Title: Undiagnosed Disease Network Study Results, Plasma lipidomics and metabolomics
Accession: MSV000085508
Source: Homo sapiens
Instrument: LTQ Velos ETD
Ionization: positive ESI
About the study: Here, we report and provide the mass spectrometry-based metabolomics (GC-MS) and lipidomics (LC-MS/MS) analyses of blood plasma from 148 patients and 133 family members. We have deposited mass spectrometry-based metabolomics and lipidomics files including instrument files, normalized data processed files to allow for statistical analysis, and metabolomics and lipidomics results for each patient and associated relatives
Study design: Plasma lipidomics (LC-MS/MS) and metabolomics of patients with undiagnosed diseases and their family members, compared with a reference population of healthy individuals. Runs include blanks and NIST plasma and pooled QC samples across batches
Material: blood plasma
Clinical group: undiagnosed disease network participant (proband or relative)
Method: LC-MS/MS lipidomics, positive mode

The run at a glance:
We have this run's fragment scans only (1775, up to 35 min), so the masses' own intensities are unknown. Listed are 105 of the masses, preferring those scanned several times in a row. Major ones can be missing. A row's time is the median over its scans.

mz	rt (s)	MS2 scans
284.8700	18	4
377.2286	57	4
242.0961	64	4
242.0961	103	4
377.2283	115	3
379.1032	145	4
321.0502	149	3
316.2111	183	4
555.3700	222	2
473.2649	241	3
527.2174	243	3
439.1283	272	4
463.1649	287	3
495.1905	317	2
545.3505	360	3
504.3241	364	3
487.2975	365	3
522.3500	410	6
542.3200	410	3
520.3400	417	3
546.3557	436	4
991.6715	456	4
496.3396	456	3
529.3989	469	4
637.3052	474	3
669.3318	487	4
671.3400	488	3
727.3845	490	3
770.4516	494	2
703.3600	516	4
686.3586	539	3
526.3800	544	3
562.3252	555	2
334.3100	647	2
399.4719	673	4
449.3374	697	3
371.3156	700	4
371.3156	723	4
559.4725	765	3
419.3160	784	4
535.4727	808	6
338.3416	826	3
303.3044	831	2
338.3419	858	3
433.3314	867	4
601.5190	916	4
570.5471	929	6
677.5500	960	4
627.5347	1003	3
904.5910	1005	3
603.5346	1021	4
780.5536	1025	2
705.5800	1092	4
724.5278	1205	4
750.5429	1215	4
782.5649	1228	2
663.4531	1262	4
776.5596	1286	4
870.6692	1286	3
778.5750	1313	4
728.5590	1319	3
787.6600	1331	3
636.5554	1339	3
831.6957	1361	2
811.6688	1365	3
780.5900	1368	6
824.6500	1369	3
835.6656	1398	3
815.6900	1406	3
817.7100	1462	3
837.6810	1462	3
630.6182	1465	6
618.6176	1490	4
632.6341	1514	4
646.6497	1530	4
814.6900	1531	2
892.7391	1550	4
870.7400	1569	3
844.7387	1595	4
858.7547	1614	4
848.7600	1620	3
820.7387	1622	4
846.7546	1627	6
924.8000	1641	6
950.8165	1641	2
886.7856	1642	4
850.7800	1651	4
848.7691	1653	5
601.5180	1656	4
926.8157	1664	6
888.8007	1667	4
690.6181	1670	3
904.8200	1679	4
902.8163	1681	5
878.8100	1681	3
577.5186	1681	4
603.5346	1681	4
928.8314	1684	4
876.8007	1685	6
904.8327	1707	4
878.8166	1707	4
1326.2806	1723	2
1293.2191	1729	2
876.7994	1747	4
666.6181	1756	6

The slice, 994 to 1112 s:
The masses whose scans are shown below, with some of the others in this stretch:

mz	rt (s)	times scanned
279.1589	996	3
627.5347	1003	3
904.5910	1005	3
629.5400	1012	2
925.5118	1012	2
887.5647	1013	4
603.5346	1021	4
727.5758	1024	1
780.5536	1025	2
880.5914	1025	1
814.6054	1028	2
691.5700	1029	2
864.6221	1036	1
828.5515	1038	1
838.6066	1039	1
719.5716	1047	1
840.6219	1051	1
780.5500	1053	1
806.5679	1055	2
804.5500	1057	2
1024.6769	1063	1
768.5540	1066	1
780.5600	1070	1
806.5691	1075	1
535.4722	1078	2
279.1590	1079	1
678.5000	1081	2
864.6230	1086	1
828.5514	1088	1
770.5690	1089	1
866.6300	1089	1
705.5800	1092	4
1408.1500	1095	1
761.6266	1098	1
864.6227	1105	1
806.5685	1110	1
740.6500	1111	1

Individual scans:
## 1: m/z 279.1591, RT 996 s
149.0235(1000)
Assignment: C16H23O4+; most likely C16H22O4 as [M+H]+. No structure assigned. Estimated probability 0.87. Likely class: Benzene and substituted derivatives.
Annotated peaks: 149.0235 C8H5O3+ loss of C8H18O
Structure candidates for C16H22O4 [M+H]+, most likely first: Dibutyl phthalate, CCCCOC(=O)c1ccccc1C(=O)OCCCC: 0.29; Diisobutyl phthalate, CC(C)COC(=O)c1ccccc1C(=O)OCC(C)C: 0.07; Octyl hydrogen phthalate, CCCCCCCCOC(=O)c1ccccc1C(=O)O: 0.07; none of these: 0.57

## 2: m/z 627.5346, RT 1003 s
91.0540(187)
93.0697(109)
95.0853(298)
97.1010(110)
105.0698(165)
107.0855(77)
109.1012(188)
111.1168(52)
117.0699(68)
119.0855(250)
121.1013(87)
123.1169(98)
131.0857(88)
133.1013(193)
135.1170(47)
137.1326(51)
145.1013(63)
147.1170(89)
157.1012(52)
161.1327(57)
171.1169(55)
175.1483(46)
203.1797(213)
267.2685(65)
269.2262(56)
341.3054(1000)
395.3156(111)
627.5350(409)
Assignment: Ion formula probably C41H71O4+.
Annotated peaks: 91.0540 C7H7+; 93.0697 C7H9+; 95.0853 C7H11+; 97.1010 C7H13+; 105.0698 C8H9+; 107.0855 C8H11+; 109.1012 C8H13+; 111.1168 C8H15+; 117.0699 C9H9+; 119.0855 C9H11+; 121.1013 C9H13+; 123.1169 C9H15+; 131.0857 C10H11+; 133.1013 C10H13+; 135.1170 C10H15+; 137.1326 C10H17+; 145.1013 C11H13+; 147.1170 C11H15+; 157.1012 C12H13+; 161.1327 C12H17+; 171.1169 C13H15+; 175.1483 C13H19+; 203.1797 C15H23+; 267.2685 C18H35O+; 269.2262 C20H29+; 341.3054 C21H41O3+; 395.3156 C24H43O4+; 627.5350 C41H71O4+ precursor

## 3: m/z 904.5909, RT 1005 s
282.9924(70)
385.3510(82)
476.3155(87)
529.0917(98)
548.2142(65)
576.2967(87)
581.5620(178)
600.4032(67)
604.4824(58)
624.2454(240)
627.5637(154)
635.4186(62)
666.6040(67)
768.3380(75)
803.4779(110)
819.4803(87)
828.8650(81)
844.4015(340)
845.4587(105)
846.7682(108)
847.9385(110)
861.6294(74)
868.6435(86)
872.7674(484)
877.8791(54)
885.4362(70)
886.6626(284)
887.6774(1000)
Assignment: Ion formula probably C47H87NO13P+. Much of the strong signal is not assigned to this ion.

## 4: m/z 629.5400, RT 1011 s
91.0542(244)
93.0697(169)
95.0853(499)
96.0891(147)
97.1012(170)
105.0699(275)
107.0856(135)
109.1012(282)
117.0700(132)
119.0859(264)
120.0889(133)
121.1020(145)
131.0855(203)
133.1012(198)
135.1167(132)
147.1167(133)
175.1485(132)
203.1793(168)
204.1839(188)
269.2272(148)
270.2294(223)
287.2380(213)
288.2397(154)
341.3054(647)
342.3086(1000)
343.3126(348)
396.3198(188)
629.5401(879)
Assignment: Ion formula probably C41H71O4+. The selected precursor is its M+2 isotope peak. Estimated probability 0.66.

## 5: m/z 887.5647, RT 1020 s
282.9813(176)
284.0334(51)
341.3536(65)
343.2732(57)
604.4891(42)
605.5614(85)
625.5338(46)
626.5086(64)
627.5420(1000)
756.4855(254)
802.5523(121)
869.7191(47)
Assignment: The ion is C47H84O13P+.

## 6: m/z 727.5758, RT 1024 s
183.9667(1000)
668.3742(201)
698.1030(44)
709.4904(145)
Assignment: The ion is C41H80N2O6P+. A better scan would help confirm this.

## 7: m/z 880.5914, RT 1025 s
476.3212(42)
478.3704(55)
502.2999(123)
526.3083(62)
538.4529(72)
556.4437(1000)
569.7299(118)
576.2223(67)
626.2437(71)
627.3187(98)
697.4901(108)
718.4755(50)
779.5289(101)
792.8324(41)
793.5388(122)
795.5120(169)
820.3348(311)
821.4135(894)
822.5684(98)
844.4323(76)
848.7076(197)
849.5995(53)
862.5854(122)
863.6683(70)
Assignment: Ion formula probably C45H87NO13P+. A better scan would help confirm this.

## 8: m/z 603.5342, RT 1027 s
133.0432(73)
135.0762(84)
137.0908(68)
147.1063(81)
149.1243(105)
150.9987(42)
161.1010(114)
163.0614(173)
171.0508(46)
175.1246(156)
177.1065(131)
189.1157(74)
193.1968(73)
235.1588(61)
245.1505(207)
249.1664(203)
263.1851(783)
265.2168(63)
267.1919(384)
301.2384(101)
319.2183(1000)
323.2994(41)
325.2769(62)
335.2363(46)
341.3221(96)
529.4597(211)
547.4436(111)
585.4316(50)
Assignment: Ion formula probably C39H71O4+. A better scan would help confirm this. Much of the strong signal is not assigned to this ion.

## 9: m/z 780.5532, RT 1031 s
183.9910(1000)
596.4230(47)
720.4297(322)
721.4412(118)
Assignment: Ion formula probably C44H79NO8P+. A better scan would help confirm this.

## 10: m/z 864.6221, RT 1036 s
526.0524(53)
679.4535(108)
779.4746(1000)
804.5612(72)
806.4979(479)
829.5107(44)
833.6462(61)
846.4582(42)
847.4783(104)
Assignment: Ion formula probably C46H90NO11S+. A better scan would help confirm this. Much of the strong signal is not assigned to this ion.

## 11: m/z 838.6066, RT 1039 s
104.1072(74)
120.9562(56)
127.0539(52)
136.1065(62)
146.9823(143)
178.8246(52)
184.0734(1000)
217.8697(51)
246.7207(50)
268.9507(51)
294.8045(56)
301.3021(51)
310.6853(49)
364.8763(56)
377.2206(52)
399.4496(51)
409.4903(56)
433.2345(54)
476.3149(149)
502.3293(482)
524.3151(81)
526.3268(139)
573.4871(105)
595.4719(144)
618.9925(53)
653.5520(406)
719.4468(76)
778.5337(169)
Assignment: By mass alone: 127.0539 C10H7+, 104.1072 C5H14NO+. No confident formula. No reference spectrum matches.

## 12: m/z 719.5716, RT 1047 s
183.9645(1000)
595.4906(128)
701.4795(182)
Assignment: Likely the lipid SM 34:1;O3 (C39H79N2O7P, [M+H]+). A better scan would help confirm this. Estimated probability 0.76.
Annotated peaks: 183.9645 C2H3NO7P+

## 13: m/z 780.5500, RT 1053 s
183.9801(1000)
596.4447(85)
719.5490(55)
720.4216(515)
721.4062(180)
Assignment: A weak lead: PC 36:5, C44H78NO8P, [M+H]+. A better scan would help confirm this. Estimated probability 0.59.
Annotated peaks: 596.4447 C34H63NO5P+ loss of C10H16O3

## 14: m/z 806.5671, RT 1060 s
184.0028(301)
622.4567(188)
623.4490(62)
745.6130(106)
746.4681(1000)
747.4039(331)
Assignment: Ion formula probably C46H81NO8P+. A better scan would help confirm this. Much of the strong signal is not assigned to this ion.

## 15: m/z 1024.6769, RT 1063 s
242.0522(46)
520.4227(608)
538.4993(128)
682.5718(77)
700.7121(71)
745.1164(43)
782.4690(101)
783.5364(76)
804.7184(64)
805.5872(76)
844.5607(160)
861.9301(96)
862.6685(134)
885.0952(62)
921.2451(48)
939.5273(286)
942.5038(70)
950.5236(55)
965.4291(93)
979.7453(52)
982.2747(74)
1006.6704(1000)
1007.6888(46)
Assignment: Ion formula probably C52H98NO18+. Estimated probability 0.59.
Annotated peaks: 782.4690 C38H70O16+•; 844.5607 C41H82NO16+ loss of C11H16O2; 1006.6704 C52H96NO17+ loss of H2O

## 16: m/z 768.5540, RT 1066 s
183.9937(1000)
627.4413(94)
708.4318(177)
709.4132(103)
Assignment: Ion formula probably C43H79NO8P+.

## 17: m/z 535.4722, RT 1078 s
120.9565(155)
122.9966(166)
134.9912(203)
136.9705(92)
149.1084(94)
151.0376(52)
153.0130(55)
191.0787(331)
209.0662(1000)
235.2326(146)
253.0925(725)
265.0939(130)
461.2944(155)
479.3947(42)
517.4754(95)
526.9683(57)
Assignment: The ion is C34H63O4+. A better scan would help confirm this. Much of the strong signal is not assigned to this ion.

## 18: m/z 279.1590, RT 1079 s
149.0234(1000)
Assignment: C16H23O4+; most likely C16H22O4 as [M+H]+. No structure assigned. Estimated probability 0.79. Likely class: Benzene and substituted derivatives.
Annotated peaks: 149.0234 C8H5O3+ loss of C8H18O
Structure candidates for C16H22O4 [M+H]+, most likely first: Dibutyl phthalate, CCCCOC(=O)c1ccccc1C(=O)OCCCC: 0.27; Diisobutyl phthalate, CC(C)COC(=O)c1ccccc1C(=O)OCC(C)C: 0.05; Octyl hydrogen phthalate, CCCCCCCCOC(=O)c1ccccc1C(=O)O: 0.05; none of these: 0.63

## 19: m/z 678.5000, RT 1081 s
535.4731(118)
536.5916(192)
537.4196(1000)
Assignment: Likely inorganic or metal-containing ion. A better scan would help confirm this. Estimated probability 0.77.

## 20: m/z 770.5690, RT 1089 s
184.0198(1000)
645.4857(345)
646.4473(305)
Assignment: The ion is C43H81NO8P+. A better scan would help confirm this.

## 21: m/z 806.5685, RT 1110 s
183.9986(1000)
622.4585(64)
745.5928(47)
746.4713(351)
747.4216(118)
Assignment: Ion formula probably C46H81NO8P+. A better scan would help confirm this.

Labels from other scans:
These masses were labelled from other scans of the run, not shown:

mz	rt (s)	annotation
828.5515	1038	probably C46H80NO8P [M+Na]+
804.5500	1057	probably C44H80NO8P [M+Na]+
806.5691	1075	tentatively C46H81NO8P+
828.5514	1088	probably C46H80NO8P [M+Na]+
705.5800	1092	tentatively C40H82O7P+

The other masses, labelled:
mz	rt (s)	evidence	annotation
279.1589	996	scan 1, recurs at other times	probably C16H22O4 [M+H]+ (perhaps background, or a peak's tail)
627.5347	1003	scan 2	tentatively C41H71O4+
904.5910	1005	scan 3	tentatively C47H87NO13P+ (the spectrum may be mixed)
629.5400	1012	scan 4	perhaps an isotope peak of C41H71O4+
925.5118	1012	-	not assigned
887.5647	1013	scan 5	probably C47H84O13P+
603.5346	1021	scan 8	tentatively C39H71O4+ (the spectrum may be mixed)
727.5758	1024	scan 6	probably C41H80N2O6P+
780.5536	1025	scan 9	tentatively C44H79NO8P+
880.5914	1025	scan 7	tentatively C45H87NO13P+
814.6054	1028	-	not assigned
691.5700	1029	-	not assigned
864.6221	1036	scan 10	tentatively C46H90NO11S+ (the spectrum may be mixed)
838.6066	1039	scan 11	not assigned
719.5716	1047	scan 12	likely SM 34:1;O3, C39H79N2O7P [M+H]+
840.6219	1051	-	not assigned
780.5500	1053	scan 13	tentatively PC 36:5, C44H78NO8P [M+H]+
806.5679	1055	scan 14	tentatively C46H81NO8P+ (the spectrum may be mixed)
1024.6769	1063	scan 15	tentatively C52H98NO18+
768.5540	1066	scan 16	tentatively C43H79NO8P+
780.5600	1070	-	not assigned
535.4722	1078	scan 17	probably C34H63O4+ (the spectrum may be mixed)
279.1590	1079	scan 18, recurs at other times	probably C16H22O4 [M+H]+ (perhaps background, or a peak's tail)
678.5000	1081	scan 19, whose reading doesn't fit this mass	not assigned
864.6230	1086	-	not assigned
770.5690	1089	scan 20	probably C43H81NO8P+
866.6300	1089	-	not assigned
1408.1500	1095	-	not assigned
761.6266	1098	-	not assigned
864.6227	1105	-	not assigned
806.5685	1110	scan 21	tentatively C46H81NO8P+
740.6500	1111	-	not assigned